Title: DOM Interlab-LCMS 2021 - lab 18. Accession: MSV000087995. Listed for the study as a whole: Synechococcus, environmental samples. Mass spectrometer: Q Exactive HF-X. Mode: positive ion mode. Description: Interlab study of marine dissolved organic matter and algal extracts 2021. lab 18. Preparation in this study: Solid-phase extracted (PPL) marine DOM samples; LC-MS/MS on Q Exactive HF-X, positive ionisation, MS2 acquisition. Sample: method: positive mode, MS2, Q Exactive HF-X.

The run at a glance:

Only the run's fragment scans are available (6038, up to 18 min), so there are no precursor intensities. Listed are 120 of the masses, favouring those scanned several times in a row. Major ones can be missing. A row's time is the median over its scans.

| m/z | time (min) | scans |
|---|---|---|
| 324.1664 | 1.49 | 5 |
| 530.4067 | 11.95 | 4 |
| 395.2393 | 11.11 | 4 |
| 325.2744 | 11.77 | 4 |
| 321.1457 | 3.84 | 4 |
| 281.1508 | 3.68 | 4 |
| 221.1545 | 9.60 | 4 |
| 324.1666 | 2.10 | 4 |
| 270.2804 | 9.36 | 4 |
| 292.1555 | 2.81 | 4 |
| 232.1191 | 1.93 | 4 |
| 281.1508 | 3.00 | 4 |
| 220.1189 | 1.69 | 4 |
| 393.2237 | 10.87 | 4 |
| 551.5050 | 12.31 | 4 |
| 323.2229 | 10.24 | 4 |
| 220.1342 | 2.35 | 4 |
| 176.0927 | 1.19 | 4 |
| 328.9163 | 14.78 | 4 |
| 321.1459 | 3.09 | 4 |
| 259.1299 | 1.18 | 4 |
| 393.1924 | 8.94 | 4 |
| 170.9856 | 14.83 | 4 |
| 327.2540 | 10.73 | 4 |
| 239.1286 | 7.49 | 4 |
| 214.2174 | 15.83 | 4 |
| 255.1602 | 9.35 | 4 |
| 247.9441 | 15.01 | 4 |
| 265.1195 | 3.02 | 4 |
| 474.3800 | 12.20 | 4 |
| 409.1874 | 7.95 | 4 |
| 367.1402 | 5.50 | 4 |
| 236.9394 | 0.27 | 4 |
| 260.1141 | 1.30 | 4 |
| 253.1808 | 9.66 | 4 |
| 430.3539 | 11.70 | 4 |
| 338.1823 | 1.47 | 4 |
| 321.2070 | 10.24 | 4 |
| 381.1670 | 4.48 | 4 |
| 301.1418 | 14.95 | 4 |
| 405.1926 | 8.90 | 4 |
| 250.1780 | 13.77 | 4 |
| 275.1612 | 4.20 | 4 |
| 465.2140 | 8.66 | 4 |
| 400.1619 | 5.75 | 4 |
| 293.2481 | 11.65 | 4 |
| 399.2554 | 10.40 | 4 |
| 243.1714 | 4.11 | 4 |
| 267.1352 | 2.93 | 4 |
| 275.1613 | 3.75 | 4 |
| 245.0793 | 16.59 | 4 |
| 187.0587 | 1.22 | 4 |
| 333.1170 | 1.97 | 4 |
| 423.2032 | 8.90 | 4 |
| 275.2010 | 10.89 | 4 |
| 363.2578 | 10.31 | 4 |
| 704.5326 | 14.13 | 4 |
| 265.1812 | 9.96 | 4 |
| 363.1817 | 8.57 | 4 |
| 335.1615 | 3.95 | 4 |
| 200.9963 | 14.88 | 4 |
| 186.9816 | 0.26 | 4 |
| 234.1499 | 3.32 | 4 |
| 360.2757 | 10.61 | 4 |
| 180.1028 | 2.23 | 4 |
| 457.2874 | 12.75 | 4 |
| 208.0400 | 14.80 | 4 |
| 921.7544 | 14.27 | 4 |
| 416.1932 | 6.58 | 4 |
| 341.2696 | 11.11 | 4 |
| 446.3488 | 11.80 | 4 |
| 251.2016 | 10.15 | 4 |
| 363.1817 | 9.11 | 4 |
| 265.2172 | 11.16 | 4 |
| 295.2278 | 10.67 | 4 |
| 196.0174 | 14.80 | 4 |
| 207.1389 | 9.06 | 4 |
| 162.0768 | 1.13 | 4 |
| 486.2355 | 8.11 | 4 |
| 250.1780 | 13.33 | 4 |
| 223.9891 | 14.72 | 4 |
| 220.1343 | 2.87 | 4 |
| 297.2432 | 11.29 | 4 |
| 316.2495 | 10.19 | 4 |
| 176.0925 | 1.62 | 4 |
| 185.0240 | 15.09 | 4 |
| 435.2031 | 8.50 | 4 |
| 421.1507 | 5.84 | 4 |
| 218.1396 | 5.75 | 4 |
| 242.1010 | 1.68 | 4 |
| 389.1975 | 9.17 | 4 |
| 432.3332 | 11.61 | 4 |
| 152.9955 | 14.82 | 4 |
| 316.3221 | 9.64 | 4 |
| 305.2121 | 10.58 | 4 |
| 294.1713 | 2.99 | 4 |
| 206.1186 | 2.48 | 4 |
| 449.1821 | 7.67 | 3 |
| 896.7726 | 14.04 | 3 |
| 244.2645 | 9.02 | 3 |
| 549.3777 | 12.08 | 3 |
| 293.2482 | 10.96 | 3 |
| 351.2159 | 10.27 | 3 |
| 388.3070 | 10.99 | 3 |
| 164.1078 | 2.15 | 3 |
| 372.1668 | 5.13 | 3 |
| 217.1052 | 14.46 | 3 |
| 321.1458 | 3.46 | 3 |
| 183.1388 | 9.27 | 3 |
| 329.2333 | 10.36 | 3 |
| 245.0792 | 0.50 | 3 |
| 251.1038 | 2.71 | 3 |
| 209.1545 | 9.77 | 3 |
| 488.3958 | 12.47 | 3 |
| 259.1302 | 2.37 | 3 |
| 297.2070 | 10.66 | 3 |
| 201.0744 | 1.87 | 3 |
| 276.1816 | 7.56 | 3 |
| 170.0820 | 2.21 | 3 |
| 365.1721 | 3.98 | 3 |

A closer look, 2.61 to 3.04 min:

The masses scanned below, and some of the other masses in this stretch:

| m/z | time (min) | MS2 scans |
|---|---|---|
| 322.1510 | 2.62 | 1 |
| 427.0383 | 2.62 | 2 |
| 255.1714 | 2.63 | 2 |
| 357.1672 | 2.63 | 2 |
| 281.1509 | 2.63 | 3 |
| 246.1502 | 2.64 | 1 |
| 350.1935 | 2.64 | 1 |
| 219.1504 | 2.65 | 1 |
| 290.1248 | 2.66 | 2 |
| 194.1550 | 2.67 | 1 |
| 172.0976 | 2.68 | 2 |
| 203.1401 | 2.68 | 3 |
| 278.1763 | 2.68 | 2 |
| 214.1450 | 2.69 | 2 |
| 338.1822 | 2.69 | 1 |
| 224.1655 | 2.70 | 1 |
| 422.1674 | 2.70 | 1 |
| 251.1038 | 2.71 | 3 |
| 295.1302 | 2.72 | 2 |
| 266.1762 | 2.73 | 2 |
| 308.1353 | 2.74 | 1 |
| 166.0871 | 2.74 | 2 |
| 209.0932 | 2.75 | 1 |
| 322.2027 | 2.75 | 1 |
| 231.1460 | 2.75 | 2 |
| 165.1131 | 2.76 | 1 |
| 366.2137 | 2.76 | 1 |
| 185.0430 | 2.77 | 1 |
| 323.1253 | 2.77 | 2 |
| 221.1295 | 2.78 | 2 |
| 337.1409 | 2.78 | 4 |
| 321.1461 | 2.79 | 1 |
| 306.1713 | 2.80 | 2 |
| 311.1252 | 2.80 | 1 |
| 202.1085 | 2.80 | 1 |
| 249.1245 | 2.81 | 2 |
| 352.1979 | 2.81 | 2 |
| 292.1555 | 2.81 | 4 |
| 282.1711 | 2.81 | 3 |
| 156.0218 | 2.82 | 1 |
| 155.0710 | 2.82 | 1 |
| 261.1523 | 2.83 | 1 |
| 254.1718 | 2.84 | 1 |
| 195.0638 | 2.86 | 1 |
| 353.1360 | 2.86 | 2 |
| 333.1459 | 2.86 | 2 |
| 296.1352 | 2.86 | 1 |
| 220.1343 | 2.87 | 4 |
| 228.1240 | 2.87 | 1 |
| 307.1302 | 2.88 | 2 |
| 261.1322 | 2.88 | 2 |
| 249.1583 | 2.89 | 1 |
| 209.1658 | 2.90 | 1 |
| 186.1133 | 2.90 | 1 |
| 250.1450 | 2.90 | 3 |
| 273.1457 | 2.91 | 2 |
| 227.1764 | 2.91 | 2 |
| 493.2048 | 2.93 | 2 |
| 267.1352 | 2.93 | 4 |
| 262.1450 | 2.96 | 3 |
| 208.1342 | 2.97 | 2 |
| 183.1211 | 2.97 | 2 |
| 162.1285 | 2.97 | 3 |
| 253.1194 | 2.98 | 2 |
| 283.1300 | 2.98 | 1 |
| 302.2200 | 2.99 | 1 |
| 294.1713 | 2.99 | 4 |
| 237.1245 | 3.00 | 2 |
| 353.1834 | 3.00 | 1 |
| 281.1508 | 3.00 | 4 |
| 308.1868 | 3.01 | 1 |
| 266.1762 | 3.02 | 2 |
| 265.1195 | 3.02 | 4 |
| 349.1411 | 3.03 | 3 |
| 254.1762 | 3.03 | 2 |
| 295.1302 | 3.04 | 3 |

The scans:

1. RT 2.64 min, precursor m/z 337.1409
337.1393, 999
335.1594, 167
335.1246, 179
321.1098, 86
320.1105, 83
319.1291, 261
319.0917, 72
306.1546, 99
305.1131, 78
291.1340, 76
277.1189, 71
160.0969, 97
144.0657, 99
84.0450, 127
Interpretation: The ion is C16H21N2O6+. (p = 0.91)

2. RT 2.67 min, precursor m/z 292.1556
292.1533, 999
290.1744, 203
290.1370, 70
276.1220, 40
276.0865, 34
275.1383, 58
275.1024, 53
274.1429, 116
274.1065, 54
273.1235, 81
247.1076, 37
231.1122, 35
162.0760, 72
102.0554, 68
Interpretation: Ion formula probably C16H22NO4+. This spectrum alone may not be enough to confirm it. (p = 0.65)

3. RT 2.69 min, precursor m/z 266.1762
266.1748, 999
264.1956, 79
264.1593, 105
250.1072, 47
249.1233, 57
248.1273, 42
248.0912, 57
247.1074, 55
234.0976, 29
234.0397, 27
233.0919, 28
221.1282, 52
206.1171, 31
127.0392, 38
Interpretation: Ion formula probably C15H24NO3+.

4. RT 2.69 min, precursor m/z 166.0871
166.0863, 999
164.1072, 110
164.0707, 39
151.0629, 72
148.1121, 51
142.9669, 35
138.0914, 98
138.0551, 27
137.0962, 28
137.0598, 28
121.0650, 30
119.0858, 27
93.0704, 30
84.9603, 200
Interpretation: Mass differences fit CO to 138.0914, C2H4 to 138.0551, CH3NO to 121.0650. Ion C9H12NO2+, likely [M+H]+ of C9H11NO2; structure open.

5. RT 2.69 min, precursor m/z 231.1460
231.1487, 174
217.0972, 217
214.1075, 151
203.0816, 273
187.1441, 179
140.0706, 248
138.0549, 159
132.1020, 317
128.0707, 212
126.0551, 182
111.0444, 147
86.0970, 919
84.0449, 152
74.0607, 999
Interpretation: Ion formula probably C9H19N4O3+. (p = 0.56)

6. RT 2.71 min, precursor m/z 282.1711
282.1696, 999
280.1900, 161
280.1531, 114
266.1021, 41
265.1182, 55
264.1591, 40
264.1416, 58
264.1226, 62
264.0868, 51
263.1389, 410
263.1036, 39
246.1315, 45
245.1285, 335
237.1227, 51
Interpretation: Ion formula probably C15H24NO4+.

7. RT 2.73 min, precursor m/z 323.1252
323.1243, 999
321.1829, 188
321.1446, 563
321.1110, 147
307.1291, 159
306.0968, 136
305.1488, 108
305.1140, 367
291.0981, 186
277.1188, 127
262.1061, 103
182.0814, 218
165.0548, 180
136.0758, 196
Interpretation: Mass differences fit H2O to 305.1140, CH4O to 291.0981, CH2O2 to 277.1188. Ion formula probably C15H19N2O6+. (p = 0.64)

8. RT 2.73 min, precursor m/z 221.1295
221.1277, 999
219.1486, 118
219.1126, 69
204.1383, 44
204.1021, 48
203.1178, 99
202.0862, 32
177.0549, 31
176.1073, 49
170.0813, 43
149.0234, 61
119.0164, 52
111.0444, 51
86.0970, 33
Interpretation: Mass differences fit NH3 to 204.1021, H2O to 203.1178, CH3NO to 176.1073. Ion C12H17N2O2+, likely [M+H]+ of C12H16N2O2; structure open. (p = 0.78)

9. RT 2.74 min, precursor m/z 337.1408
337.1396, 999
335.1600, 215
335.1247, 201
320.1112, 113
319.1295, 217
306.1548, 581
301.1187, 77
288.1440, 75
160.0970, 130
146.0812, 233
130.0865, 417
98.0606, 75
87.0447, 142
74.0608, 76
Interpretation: Mass differences fit H2O to 319.1295, 2 H2O to 301.1187. The ion is C16H21N2O6+. (p = 0.91)

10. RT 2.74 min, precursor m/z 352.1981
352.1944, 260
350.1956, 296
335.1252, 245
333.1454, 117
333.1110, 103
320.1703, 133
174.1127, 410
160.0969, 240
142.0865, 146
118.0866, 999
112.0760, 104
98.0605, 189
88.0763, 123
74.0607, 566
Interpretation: Mass differences fit CH4O to 320.1703. Ion C15H30NO8+, likely [M+H]+ of C15H29NO8; structure open. A better scan would help confirm this. (p = 0.81)

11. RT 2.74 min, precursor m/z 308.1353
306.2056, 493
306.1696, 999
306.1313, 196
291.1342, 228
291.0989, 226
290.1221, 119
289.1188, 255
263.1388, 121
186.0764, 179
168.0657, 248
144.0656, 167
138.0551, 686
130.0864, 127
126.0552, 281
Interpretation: Fragments with one fitting formula: 144.0656 C6H10NO3+.

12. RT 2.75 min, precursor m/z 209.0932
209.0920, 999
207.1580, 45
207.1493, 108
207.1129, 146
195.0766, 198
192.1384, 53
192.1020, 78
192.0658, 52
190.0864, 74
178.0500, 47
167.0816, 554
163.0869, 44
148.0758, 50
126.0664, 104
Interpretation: Mass differences fit C2H2O to 167.0816. Ion formula probably C10H13N2O3+. (p = 0.89)

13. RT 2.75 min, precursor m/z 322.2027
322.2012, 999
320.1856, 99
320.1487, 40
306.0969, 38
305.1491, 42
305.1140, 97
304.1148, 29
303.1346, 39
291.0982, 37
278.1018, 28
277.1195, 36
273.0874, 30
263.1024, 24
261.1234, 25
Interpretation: Ion formula probably C18H28NO4+. This spectrum alone may not be enough to confirm it.

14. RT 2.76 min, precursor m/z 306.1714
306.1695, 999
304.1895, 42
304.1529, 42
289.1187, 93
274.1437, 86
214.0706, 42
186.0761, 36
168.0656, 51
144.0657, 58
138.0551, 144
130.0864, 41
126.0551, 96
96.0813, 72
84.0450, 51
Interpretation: Mass differences fit CH4O to 274.1437. Ion formula probably C17H24NO4+. (p = 0.89)

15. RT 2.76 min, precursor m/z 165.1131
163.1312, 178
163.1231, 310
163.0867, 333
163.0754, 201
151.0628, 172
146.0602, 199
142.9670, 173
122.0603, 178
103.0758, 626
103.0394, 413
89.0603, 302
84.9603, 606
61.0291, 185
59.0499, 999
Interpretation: Ion C7H17O4+, likely [M+H]+ of C7H16O4; structure open.

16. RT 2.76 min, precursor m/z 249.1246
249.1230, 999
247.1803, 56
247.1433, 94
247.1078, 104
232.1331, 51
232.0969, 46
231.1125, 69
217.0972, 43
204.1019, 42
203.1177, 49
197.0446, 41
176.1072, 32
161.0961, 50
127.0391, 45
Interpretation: Mass differences fit NH3 to 232.0969, CH4O to 217.0972, CH3NO to 204.1019, CH2O2 to 203.1177. Ion C13H17N2O3+, likely [M+H]+ of C13H16N2O3; structure open. (p = 0.84)

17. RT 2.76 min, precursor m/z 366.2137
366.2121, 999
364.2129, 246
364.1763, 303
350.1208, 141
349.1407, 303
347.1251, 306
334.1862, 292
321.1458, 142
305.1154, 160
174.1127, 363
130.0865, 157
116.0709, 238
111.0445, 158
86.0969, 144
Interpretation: Mass differences fit CH4O to 334.1862. Fragments with one fitting formula: 116.0709 C5H10NO2+, 111.0445 C6H7O2+, 86.0969 C5H12N+. Commonly read as 86.0969 (leucine or isoleucine immonium), though other structures fit.

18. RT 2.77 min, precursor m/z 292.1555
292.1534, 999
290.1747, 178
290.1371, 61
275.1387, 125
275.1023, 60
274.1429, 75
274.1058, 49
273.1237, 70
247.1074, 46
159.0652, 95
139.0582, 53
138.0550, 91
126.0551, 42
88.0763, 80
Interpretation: Fragments with one fitting formula: 88.0763 C4H10NO+.

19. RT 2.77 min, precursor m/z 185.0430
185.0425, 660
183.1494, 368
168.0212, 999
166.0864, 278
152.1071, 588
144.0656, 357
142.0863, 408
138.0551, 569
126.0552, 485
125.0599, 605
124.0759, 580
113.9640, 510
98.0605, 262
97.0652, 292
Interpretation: The ion is C6H10NaO5+. Another ion of the same compound would help confirm this. Much of the strong signal is not assigned to this ion.

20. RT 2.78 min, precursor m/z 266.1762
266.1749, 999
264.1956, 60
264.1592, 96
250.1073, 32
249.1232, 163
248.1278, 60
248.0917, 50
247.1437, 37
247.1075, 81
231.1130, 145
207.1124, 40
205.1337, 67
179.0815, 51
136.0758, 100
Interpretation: Ion formula probably C15H24NO3+.

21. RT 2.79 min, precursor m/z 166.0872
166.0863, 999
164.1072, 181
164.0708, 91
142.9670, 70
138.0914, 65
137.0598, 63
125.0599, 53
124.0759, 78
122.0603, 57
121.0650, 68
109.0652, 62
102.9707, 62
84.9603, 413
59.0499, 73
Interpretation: Mass differences fit CO to 138.0914, C2H2O to 124.0759, CH3NO to 121.0650. Ion formula probably C9H12NO2+.

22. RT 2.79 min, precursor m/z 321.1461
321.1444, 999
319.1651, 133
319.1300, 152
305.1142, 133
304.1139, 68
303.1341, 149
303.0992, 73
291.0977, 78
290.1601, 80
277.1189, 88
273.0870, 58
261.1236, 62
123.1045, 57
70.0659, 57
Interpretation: Mass differences fit H2O to 303.1341, C2H4O2 to 261.1236. The ion is C16H21N2O5+. A better scan would help confirm this. (p = 0.96)

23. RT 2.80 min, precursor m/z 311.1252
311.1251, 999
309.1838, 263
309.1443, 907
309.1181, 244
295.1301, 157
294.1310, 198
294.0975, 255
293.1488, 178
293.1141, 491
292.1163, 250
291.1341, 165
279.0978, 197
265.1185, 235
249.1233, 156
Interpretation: Mass differences fit NH3 to 294.0975, H2O to 293.1141, CH4O to 279.0978, CH2O2 to 265.1185. Ion C14H19N2O6+, likely [M+H]+ of C14H18N2O6; structure open. A better scan would help confirm this. (p = 0.81).
Chance of each structure for C14H18N2O6 [M+H]+:
  0.10 NC(=O)CCC(NC(Cc1ccc(O)cc1)C(=O)O)C(=O)O
  0.90 other

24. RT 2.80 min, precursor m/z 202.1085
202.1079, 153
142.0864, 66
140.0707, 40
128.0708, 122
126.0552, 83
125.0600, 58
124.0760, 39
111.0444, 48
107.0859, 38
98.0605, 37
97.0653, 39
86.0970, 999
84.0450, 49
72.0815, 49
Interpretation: The ion is C9H16NO4+. (p = 0.98)

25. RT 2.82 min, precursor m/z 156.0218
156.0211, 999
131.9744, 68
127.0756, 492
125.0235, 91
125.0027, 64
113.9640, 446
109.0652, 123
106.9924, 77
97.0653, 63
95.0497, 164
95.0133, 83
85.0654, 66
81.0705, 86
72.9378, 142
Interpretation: Fragments with one fitting formula: 95.0497 C6H7O+.

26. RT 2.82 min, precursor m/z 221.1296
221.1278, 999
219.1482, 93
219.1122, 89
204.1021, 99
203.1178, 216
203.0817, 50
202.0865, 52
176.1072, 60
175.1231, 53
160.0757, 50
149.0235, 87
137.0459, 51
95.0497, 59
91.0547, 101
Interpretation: The ion is C12H17N2O2+. (p = 0.97)

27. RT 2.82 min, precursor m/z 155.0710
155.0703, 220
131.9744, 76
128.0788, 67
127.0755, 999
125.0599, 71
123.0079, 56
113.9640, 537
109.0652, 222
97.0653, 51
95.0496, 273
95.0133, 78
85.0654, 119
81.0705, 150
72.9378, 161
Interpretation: Mass differences fit CO to 127.0755, CH2O2 to 109.0652, C2H4O2 to 95.0496, C2H2O3 to 81.0705. Ion C8H11O3+, likely [M+H]+ of C8H10O3; structure open. (p = 0.72)

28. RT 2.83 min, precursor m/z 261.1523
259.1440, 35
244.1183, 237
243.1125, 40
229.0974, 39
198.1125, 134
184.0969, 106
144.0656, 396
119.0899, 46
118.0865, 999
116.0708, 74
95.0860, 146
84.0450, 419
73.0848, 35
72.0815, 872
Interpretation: Fragments with one fitting formula: 118.0865 C5H12NO2+, 95.0860 C7H11+, 72.0815 C4H10N+.

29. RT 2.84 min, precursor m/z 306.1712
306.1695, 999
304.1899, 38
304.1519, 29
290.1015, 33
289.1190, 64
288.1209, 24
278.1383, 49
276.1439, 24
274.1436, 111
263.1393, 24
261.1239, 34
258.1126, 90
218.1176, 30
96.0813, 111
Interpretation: Mass differences fit C2H4 to 278.1383, CH4O to 274.1436. Ion C17H24NO4+, likely [M+H]+ of C17H23NO4; structure open. (p = 0.71).
Chance of each structure for C17H23NO4 [M+H]+:
  0.13 COC1CC=C2CCN3CCCC4(O)COC(=O)C=C4C23C1
  0.03 COC1CC=C2CCN3CCCC4(CO)OC(=O)C=C4C23C1
  0.84 other

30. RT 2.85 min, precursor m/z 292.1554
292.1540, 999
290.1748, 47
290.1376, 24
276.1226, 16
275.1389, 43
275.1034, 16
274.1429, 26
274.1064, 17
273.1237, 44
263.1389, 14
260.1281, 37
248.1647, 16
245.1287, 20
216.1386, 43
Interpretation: Mass differences fit CH4O to 260.1281, CO2 to 248.1647. Ion formula probably C16H22NO4+. This spectrum alone may not be enough to confirm it.

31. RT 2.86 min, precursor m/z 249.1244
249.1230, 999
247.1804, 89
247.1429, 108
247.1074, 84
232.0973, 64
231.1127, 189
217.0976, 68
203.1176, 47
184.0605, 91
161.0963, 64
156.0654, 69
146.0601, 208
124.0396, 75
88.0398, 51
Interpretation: Mass differences fit NH3 to 232.0973, H2O to 231.1127, CH4O to 217.0976, CH2O2 to 203.1176. Ion C13H17N2O3+, likely [M+H]+ of C13H16N2O3; structure open. (p = 0.83)

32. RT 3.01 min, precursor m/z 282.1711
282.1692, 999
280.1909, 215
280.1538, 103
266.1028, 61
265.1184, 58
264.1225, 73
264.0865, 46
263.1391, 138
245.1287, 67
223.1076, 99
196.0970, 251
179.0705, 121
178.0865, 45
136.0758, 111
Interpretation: Ion C15H24NO4+, likely [M+H]+ of C15H23NO4; structure open.

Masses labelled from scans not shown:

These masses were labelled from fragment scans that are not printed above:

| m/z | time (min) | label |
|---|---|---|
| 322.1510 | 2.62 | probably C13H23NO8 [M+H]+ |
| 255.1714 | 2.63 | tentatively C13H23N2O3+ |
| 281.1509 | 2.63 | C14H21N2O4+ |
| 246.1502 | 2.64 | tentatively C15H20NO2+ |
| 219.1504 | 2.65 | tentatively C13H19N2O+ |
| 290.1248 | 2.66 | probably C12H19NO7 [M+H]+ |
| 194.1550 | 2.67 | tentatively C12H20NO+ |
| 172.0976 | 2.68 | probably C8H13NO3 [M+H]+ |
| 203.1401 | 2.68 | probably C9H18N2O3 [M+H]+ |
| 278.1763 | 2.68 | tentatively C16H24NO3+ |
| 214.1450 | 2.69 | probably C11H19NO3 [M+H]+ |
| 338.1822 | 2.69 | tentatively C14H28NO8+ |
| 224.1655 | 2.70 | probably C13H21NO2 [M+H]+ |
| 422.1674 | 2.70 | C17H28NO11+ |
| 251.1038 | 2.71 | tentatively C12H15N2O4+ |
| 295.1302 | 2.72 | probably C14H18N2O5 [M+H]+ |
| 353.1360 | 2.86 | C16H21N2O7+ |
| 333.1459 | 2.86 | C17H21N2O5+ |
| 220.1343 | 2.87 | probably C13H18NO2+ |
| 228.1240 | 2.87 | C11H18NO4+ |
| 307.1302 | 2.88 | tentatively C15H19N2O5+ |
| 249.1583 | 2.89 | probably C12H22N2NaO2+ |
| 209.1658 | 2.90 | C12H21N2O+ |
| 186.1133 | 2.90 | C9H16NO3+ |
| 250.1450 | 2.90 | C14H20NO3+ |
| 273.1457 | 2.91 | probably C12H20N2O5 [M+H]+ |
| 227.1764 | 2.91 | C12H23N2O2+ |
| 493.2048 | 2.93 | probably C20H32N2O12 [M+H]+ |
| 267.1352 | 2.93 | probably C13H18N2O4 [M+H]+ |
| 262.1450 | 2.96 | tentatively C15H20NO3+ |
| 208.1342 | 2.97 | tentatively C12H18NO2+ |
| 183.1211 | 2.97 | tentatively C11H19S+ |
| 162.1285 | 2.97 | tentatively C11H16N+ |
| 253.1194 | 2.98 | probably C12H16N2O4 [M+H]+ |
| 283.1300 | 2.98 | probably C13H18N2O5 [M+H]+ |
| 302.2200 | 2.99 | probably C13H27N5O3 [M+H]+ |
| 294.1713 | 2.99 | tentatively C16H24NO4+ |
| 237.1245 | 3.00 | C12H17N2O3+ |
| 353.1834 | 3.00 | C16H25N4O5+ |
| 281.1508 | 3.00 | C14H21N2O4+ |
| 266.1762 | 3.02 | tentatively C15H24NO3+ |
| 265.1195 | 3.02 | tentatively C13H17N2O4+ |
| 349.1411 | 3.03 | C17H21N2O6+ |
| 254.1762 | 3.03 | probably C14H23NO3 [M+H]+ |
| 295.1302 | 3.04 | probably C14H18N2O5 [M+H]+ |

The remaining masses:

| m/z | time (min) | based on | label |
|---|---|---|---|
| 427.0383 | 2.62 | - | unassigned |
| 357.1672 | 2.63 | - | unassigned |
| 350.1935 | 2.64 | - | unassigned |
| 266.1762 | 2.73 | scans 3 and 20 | tentatively C15H24NO3+ |
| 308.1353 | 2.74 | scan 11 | unassigned |
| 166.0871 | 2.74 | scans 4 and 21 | probably C9H11NO2 [M+H]+ |
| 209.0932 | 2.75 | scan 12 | tentatively C10H13N2O3+ |
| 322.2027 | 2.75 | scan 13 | tentatively C18H28NO4+ |
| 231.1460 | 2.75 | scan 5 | tentatively C9H19N4O3+ |
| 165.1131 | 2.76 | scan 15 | probably C7H16O4 [M+H]+ |
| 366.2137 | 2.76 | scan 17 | unassigned |
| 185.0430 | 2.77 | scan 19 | probably C6H10NaO5+ (the spectrum may be mixed) |
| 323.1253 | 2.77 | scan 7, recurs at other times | tentatively C15H19N2O6+ (perhaps background, or a peak's tail) |
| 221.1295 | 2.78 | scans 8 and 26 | probably C12H16N2O2 [M+H]+ |
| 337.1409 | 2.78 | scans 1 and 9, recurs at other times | C16H21N2O6+ (perhaps background, or a peak's tail) |
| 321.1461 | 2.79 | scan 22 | probably C16H21N2O5+ |
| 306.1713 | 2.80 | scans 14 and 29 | probably C17H23NO4 [M+H]+ |
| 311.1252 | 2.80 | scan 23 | probably C14H18N2O6 [M+H]+ |
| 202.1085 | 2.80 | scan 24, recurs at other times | C9H16NO4+ (perhaps background, or a peak's tail) |
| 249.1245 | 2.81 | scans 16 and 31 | probably C13H16N2O3 [M+H]+ |
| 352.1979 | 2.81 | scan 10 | probably C15H29NO8 [M+H]+ |
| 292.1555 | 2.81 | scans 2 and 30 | tentatively C16H22NO4+ |
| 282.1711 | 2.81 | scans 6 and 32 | probably C15H23NO4 [M+H]+ |
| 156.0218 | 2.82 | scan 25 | unassigned |
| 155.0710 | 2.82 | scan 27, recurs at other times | probably C8H10O3 [M+H]+ (perhaps background, or a peak's tail) |
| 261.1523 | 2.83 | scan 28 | unassigned |
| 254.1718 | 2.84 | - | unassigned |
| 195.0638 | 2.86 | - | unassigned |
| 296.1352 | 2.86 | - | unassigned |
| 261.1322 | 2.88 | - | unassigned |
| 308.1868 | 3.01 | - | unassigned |